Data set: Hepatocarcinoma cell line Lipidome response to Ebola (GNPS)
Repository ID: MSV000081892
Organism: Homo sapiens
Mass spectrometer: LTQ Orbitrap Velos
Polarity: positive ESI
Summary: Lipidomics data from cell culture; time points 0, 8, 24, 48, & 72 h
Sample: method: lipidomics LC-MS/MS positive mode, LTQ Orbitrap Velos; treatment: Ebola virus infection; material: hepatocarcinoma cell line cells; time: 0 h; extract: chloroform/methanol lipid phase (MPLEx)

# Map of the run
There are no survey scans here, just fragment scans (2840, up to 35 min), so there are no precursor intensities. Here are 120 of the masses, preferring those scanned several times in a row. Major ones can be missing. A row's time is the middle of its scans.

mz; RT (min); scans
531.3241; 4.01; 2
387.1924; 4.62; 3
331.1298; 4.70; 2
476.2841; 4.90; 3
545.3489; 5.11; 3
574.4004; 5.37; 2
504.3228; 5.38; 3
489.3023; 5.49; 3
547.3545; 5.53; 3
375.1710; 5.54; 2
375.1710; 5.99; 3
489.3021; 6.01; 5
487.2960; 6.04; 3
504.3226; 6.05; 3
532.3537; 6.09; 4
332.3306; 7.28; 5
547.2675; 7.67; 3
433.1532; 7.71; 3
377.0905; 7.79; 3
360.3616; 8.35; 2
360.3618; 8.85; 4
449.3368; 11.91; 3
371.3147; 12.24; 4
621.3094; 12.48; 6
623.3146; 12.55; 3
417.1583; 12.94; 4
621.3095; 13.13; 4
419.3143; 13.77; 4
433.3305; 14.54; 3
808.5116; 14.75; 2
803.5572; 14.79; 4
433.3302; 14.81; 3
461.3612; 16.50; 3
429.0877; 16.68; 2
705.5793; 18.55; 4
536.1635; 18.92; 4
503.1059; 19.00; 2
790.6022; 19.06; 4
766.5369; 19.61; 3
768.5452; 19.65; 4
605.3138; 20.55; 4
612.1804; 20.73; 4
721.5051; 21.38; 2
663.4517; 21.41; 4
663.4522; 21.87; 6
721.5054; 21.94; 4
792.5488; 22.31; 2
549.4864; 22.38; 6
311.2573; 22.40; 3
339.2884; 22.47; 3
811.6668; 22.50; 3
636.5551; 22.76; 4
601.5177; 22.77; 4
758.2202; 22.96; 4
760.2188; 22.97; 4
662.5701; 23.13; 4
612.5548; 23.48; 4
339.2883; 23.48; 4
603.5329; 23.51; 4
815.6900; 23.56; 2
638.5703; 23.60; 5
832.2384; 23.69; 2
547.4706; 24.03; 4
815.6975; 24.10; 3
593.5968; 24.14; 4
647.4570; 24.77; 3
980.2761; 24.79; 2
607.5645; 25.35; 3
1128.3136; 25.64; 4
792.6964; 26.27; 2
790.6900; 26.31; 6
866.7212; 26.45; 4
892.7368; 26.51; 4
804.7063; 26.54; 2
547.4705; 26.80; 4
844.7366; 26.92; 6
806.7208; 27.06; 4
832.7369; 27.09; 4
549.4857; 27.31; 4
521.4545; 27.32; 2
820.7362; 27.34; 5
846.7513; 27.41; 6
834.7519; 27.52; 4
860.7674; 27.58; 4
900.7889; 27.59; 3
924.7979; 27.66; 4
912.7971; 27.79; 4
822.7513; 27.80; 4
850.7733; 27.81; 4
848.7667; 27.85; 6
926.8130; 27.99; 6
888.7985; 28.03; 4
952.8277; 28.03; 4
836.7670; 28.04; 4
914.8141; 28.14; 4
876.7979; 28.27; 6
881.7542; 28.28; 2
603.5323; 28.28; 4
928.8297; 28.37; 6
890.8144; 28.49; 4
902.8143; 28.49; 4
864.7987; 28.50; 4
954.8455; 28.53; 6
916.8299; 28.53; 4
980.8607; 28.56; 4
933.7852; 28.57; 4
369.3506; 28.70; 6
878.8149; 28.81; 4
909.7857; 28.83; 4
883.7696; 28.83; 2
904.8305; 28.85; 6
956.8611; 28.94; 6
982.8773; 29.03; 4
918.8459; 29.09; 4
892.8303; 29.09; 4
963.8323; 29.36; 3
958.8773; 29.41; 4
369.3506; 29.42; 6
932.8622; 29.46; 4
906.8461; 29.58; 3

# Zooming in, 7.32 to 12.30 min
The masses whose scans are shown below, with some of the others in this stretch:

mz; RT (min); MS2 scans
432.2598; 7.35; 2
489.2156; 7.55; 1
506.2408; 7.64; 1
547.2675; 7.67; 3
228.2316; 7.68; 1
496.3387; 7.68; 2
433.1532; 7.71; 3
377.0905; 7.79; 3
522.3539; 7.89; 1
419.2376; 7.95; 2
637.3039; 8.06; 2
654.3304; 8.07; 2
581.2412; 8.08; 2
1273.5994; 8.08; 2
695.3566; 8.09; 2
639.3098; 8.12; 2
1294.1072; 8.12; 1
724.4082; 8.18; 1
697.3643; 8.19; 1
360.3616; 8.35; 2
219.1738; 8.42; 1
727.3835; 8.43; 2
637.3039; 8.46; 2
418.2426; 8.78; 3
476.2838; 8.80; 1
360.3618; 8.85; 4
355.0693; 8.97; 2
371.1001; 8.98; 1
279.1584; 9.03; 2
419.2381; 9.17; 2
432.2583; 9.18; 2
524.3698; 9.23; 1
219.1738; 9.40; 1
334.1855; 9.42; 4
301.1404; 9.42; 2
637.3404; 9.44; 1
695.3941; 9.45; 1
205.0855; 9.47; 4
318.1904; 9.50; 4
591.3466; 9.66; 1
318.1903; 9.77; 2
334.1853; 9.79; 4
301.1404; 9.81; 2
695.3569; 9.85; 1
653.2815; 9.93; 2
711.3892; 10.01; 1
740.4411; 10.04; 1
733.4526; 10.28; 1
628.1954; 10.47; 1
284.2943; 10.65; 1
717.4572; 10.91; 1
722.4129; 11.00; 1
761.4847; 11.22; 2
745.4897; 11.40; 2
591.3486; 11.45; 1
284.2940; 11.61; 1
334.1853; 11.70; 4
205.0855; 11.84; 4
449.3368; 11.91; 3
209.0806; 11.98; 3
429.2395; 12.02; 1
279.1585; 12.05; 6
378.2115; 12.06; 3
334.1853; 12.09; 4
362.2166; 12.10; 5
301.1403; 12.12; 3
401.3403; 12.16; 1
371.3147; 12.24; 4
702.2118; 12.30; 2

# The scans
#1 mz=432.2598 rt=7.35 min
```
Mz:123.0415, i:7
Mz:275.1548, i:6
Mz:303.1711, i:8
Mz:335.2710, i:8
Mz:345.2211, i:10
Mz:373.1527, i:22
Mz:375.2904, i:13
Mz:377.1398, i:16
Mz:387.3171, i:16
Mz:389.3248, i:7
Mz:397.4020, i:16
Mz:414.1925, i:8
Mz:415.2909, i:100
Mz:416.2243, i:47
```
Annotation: Tentative composition C21H38NO8+. A better scan would help confirm this. Much of the strong signal is not assigned to this ion.

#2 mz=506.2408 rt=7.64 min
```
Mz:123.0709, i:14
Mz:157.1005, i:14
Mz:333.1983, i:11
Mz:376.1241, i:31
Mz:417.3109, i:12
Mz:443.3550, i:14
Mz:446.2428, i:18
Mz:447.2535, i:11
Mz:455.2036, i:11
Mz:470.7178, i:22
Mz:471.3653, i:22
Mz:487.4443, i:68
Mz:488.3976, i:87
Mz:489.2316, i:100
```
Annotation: Low-mass fragments fit 157.1005 C12H13+. Formula: undetermined. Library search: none.

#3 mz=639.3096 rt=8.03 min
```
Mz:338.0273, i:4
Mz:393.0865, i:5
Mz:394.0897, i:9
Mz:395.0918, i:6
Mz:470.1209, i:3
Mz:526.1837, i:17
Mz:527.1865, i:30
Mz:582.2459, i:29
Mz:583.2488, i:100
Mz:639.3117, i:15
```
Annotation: Neutral losses: C4H8 to 583.2488. Ranked ion formulas (unconfirmed): C31H47N2O12+, score 0.08. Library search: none.

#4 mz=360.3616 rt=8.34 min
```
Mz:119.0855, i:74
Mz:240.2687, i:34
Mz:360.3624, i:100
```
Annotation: Composition C25H46N+; not identified further. (p = 1.00). Class: Benzene and substituted derivatives.
Peaks: 119.0855 C9H11+; 240.2687 C16H34N+; 360.3624 C25H46N+ (precursor)

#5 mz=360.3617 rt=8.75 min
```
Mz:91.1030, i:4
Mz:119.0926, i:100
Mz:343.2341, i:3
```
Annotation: Composition C25H46N+; not identified further. A better scan would help confirm this.

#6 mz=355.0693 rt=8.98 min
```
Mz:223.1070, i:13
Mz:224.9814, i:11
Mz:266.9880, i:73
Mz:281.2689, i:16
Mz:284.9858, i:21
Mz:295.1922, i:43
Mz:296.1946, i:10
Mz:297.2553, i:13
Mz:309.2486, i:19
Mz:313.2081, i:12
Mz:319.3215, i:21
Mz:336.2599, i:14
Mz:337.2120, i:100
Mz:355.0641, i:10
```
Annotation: Likely siloxane background ion. A better scan would help confirm this. (p = 0.93)

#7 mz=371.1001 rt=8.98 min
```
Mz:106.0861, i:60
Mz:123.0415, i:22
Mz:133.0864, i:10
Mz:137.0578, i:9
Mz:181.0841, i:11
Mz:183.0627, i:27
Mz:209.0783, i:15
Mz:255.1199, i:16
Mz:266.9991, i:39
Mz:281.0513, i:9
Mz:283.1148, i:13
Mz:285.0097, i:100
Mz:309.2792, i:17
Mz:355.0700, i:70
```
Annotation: Likely siloxane background ion. A better scan would help confirm this. (p = 0.93)

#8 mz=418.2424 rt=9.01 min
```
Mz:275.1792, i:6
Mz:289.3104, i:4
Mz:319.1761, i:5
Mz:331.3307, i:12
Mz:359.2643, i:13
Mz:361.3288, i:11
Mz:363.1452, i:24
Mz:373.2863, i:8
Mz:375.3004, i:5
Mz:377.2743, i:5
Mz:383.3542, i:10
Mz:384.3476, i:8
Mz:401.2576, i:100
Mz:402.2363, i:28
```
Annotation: Tentative composition C20H36NO8+. A better scan would help confirm this. Much of the strong signal is not assigned to this ion.

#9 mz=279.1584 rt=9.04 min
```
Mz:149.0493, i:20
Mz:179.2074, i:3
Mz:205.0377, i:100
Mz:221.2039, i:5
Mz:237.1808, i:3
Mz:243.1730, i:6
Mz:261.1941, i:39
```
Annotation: Composition C16H23O4+; not identified further. A better scan would help confirm this. Much of the strong signal is not assigned to this ion.

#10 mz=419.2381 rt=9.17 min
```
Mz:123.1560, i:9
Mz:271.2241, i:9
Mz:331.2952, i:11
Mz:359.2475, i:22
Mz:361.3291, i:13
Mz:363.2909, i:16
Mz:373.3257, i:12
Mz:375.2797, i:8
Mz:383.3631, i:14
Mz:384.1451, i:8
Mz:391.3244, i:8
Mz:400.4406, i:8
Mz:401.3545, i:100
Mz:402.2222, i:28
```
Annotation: Tentative composition C22H36NaO6+. A better scan would help confirm this. Much of the strong signal is not assigned to this ion.

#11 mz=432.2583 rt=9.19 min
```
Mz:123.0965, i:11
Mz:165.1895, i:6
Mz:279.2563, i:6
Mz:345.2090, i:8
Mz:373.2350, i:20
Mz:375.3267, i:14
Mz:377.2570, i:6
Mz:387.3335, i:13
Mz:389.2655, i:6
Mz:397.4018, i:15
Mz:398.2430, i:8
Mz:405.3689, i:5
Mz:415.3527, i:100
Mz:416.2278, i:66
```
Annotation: Tentative composition C21H38NO8+. A better scan would help confirm this. Much of the strong signal is not assigned to this ion.

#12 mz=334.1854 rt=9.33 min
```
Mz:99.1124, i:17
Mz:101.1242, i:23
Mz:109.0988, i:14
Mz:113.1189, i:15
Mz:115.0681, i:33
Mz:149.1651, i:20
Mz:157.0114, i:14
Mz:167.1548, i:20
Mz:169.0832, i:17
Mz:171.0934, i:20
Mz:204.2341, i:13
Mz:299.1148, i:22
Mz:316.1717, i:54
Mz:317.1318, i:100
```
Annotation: Composition C15H28NO7+; not identified further. A better scan would help confirm this. Much of the strong signal is not assigned to this ion.

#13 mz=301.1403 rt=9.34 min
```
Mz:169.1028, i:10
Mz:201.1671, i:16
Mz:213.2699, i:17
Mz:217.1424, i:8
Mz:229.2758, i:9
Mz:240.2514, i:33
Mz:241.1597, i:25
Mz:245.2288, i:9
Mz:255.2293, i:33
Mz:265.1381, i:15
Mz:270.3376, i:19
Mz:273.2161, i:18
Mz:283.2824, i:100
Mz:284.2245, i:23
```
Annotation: Tentative composition C16H22NaO4+. Much of the strong signal is not assigned to this ion.

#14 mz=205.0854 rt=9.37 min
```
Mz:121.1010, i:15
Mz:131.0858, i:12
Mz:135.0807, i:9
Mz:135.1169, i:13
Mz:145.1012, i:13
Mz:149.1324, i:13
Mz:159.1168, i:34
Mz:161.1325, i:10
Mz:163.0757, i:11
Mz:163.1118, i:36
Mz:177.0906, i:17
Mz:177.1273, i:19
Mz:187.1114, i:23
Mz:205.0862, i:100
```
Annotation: Tentative composition C12H13O3+. A better scan would help confirm this.

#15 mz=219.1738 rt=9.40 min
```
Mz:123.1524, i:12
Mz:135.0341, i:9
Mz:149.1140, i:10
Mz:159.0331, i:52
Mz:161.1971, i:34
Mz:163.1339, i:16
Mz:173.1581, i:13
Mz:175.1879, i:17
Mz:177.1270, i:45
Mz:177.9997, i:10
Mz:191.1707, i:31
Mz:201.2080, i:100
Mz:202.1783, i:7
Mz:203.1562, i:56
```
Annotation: Tentative composition C15H23O+. A better scan would help confirm this. Much of the strong signal is not assigned to this ion.

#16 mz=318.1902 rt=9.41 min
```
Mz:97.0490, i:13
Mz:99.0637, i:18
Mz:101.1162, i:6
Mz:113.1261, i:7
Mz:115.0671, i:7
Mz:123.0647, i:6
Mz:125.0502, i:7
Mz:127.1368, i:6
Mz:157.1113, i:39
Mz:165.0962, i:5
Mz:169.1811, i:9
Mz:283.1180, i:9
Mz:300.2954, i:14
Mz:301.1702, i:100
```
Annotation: Composition C15H28NO6+; not identified further. A better scan would help confirm this. Much of the strong signal is not assigned to this ion.

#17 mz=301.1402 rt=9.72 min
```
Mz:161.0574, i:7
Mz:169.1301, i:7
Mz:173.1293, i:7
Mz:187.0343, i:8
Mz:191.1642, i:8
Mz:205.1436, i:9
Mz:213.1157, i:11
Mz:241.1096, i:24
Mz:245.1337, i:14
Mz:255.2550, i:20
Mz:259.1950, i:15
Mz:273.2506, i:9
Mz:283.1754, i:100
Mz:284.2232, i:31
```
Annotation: Tentative composition C16H22NaO4+. Much of the strong signal is not assigned to this ion.

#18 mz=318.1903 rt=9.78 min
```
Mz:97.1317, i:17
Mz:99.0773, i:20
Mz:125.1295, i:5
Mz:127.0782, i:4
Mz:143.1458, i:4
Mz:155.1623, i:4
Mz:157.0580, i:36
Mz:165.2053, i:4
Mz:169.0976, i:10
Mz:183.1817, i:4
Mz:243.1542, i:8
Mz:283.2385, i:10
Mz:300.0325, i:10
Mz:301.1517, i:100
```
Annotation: Composition C15H28NO6+; not identified further. A better scan would help confirm this.

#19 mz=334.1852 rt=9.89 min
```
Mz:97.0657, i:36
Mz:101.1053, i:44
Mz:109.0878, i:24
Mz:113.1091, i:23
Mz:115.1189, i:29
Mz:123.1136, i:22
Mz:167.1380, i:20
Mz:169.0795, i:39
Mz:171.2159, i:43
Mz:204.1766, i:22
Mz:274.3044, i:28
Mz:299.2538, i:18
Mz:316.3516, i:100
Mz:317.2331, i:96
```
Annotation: Composition C15H28NO7+; not identified further. A better scan would help confirm this. Much of the strong signal is not assigned to this ion.

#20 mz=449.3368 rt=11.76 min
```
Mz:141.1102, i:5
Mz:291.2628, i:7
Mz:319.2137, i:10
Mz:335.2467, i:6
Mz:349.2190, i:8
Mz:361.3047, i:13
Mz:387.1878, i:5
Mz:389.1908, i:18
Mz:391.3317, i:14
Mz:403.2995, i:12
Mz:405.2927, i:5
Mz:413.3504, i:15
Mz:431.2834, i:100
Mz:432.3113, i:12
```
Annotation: Tentative composition C26H45N2O4+. A better scan would help confirm this. Much of the strong signal is not assigned to this ion.

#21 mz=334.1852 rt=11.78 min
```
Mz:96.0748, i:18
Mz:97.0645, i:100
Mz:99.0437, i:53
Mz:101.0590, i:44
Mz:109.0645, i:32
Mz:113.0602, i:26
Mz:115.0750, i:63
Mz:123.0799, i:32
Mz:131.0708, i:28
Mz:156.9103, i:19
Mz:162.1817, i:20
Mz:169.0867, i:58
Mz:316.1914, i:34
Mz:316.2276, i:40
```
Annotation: Ion C15H28NO7+, likely [M+NH4]+ of C15H24O7; structure open. A better scan would help confirm this. (p = 0.75).
Peaks: 97.0645 C6H9O+; 99.0437 C5H7O2+; 101.0590 C5H9O2+; 109.0645 C7H9O+; 113.0602 C6H9O2+; 115.0750 C6H11O2+; 123.0799 C8H11O+; 131.0708 C6H11O3+; 169.0867 C9H13O3+

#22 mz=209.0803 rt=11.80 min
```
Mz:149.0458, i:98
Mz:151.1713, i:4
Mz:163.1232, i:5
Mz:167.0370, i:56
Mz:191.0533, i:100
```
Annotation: Composition C11H13O4+; not identified further. A better scan would help confirm this. Much of the strong signal is not assigned to this ion.

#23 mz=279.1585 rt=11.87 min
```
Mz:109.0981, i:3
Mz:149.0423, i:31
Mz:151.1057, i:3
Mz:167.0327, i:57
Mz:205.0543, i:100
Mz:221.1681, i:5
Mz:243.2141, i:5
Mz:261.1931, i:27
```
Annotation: Composition C16H23O4+; not identified further. A better scan would help confirm this. Much of the strong signal is not assigned to this ion.

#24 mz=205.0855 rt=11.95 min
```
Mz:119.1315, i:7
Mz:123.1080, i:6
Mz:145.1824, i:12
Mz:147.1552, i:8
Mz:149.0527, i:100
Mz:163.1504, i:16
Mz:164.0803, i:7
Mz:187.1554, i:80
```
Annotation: Tentative composition C12H13O3+. A better scan would help confirm this. Much of the strong signal is not assigned to this ion.

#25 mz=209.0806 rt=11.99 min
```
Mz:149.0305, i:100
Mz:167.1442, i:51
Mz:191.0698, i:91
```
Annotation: Composition C11H13O4+; not identified further. A better scan would help confirm this. Much of the strong signal is not assigned to this ion.

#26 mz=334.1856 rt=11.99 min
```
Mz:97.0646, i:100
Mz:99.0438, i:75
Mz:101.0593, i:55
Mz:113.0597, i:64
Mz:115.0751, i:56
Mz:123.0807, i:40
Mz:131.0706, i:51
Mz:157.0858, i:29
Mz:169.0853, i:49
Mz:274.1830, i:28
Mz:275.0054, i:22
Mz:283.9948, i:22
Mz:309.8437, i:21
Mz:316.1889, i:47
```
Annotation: Tentative composition C15H28NO7+. This spectrum alone may not be enough to confirm it. (p = 0.76).
Peaks: 97.0646 C6H9O+; 99.0438 C5H7O2+; 101.0593 C5H9O2+; 113.0597 C6H9O2+; 115.0751 C6H11O2+; 123.0807 C8H11O+; 131.0706 C6H11O3+; 157.0858 C8H13O3+; 169.0853 C9H13O3+

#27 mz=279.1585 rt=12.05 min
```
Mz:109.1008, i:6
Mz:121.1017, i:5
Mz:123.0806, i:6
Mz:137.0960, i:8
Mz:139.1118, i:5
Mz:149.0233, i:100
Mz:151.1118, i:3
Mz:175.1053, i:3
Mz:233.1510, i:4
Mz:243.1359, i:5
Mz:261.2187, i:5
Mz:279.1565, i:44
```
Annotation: Ion C16H23O4+, likely [M+H]+ of C16H22O4; structure open. (p = 0.95).
Peaks: 109.1008 C8H13+; 121.1017 C9H13+; 123.0806 C8H11O+; 137.0960 C9H13O+; 139.1118 C9H15O+; 149.0233 C8H5O3+; 279.1565 C16H23O4+ (precursor)

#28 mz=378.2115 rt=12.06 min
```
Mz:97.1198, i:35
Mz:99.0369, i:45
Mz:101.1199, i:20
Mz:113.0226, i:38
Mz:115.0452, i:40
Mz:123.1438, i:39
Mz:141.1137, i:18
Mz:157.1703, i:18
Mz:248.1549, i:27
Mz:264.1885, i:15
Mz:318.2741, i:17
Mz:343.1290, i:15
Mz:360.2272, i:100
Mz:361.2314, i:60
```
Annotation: Low-mass fragments fit 157.1703 C9H21N2+, 113.0226 C5H5O3+. Formula: undetermined. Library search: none.

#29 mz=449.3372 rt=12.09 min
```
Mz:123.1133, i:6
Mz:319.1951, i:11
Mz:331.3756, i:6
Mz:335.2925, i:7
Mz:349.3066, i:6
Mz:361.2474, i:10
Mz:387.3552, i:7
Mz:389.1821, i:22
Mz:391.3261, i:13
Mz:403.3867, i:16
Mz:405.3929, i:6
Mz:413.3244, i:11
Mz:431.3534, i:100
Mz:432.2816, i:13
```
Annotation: Tentative composition C26H45N2O4+. A better scan would help confirm this. Much of the strong signal is not assigned to this ion.

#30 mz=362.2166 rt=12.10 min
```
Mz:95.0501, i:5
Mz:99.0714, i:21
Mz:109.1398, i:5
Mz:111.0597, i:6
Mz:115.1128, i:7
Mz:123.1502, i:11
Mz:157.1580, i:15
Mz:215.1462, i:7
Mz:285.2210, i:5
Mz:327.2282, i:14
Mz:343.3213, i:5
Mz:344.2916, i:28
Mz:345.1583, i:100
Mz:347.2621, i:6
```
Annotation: Composition C17H32NO7+; not identified further. A better scan would help confirm this. Much of the strong signal is not assigned to this ion.

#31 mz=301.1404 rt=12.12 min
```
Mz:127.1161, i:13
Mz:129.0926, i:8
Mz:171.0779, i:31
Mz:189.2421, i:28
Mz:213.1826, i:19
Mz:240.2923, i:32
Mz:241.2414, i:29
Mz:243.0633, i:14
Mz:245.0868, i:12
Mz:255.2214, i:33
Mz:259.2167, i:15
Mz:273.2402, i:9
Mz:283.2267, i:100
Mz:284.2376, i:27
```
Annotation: Composition C16H22NaO4+; not identified further. A better scan would help confirm this. Much of the strong signal is not assigned to this ion.

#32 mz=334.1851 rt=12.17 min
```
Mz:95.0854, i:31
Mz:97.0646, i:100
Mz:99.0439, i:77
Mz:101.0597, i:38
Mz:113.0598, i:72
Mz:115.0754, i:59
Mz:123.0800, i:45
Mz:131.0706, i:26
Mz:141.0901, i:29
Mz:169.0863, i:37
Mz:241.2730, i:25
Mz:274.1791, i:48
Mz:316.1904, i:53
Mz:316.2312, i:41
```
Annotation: Tentative composition C15H28NO7+. This spectrum alone may not be enough to confirm it. (p = 0.80).
Peaks: 95.0854 C7H11+; 97.0646 C6H9O+; 99.0439 C5H7O2+; 101.0597 C5H9O2+; 113.0598 C6H9O2+; 115.0754 C6H11O2+; 123.0800 C8H11O+; 131.0706 C6H11O3+; 141.0901 C8H13O2+; 169.0863 C9H13O3+

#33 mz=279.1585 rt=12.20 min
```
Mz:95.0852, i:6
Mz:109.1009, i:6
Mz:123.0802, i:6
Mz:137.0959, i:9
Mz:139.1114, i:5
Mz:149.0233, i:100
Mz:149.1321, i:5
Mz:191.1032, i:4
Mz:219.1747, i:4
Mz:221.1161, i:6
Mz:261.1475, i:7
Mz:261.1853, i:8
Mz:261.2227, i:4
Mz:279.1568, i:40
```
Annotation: Ion C16H23O4+, likely [M+H]+ of C16H22O4; structure open. (p = 0.93).
Peaks: 95.0852 C7H11+; 109.1009 C8H13+; 123.0802 C8H11O+; 137.0959 C9H13O+; 139.1114 C9H15O+; 149.0233 C8H5O3+; 149.1321 C11H17+; 221.1161 C13H17O3+; 261.1475 C16H21O3+; 279.1568 C16H23O4+ (precursor)

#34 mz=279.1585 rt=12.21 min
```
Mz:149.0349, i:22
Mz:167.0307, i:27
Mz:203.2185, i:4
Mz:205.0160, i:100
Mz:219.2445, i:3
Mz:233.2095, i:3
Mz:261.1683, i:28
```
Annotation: Composition C16H23O4+; not identified further. A better scan would help confirm this. Much of the strong signal is not assigned to this ion.

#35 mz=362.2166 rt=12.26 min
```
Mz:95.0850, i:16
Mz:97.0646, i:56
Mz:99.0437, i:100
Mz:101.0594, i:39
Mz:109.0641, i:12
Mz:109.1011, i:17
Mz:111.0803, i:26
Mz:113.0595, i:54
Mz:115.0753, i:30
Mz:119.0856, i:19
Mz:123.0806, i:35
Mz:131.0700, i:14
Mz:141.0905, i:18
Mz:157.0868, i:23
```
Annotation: Ion C17H32NO7+, likely [M+NH4]+ of C17H28O7; structure open. (p = 0.79).
Peaks: 95.0850 C7H11+; 97.0646 C6H9O+; 99.0437 C5H7O2+; 101.0594 C5H9O2+; 109.0641 C7H9O+; 109.1011 C8H13+; 111.0803 C7H11O+; 113.0595 C6H9O2+; 115.0753 C6H11O2+; 119.0856 C9H11+; 123.0806 C8H11O+; 131.0700 C6H11O3+; 141.0905 C8H13O2+; 157.0868 C8H13O3+

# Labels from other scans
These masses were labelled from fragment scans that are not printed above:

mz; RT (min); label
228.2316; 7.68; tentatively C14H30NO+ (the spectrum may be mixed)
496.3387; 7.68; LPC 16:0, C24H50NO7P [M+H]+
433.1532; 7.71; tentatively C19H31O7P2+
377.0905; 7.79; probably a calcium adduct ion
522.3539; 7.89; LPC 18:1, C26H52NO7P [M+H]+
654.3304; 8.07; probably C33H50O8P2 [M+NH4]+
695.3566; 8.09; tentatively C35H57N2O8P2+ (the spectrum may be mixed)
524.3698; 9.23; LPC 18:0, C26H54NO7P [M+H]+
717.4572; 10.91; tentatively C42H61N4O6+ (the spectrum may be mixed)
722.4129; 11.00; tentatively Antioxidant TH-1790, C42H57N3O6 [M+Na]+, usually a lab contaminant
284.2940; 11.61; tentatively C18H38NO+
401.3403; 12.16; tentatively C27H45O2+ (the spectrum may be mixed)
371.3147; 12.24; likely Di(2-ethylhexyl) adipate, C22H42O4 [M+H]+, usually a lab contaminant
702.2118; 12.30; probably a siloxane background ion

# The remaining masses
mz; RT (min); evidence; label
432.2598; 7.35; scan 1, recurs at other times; tentatively C21H38NO8+ (the spectrum may be mixed) (perhaps background, or a peak's tail)
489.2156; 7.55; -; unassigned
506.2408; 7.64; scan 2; unassigned
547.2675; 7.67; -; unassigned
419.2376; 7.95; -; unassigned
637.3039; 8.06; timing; probably [M+H]+ of the molecule that gives 654.3304 (C33H50O8P2)
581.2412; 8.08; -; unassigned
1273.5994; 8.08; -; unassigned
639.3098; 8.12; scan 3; unassigned
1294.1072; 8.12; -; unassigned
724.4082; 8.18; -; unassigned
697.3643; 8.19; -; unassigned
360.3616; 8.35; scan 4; C25H46N+
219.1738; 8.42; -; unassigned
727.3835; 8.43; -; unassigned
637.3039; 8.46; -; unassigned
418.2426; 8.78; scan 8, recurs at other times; tentatively C20H36NO8+ (the spectrum may be mixed) (perhaps background, or a peak's tail)
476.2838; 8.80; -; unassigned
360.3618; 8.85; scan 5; probably C25H46N+
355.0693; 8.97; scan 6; probably a siloxane background ion
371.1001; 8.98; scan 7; probably a siloxane background ion
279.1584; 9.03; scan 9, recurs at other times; probably C16H23O4+ (the spectrum may be mixed) (perhaps background, or a peak's tail)
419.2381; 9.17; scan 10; tentatively C22H36NaO6+ (the spectrum may be mixed)
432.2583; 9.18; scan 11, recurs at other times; tentatively C21H38NO8+ (the spectrum may be mixed) (perhaps background, or a peak's tail)
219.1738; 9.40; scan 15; tentatively C15H23O+ (the spectrum may be mixed)
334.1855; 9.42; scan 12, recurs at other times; probably C15H28NO7+ (the spectrum may be mixed) (perhaps background, or a peak's tail)
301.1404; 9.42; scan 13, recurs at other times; tentatively C16H22NaO4+ (the spectrum may be mixed) (perhaps background, or a peak's tail)
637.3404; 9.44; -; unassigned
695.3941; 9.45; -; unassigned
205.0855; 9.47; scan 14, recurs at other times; tentatively C12H13O3+ (perhaps background, or a peak's tail)
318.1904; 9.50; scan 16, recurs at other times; probably C15H28NO6+ (the spectrum may be mixed) (perhaps background, or a peak's tail)
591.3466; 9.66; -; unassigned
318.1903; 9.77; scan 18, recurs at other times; probably C15H28NO6+ (perhaps background, or a peak's tail)
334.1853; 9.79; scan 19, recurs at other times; probably C15H28NO7+ (the spectrum may be mixed) (perhaps background, or a peak's tail)
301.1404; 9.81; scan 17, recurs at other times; tentatively C16H22NaO4+ (the spectrum may be mixed) (perhaps background, or a peak's tail)
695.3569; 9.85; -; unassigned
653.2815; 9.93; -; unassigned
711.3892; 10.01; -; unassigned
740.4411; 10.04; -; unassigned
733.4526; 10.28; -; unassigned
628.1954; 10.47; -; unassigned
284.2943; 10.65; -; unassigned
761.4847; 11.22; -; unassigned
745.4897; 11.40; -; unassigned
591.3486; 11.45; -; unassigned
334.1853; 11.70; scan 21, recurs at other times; probably C15H24O7 [M+NH4]+ (perhaps background, or a peak's tail)
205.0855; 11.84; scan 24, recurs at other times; tentatively C12H13O3+ (the spectrum may be mixed) (perhaps background, or a peak's tail)
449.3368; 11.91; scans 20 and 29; tentatively C26H45N2O4+ (the spectrum may be mixed)
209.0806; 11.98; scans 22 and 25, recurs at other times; probably C11H13O4+ (the spectrum may be mixed) (perhaps background, or a peak's tail)
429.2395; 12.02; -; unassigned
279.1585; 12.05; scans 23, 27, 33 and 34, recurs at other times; probably C16H22O4 [M+H]+ (perhaps background, or a peak's tail)
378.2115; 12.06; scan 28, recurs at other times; unassigned (perhaps background, or a peak's tail)
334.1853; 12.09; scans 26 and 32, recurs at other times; tentatively C15H28NO7+ (perhaps background, or a peak's tail)
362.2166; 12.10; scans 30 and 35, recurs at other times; probably C17H28O7 [M+NH4]+ (perhaps background, or a peak's tail)
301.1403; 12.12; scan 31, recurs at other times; probably C16H22NaO4+ (the spectrum may be mixed) (perhaps background, or a peak's tail)

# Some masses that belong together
- At 8.07 min, 2 masses probably come from one molecule, C33H50O8P2: 654.3304 [M+NH4]+ and 637.3039 [M+H]+.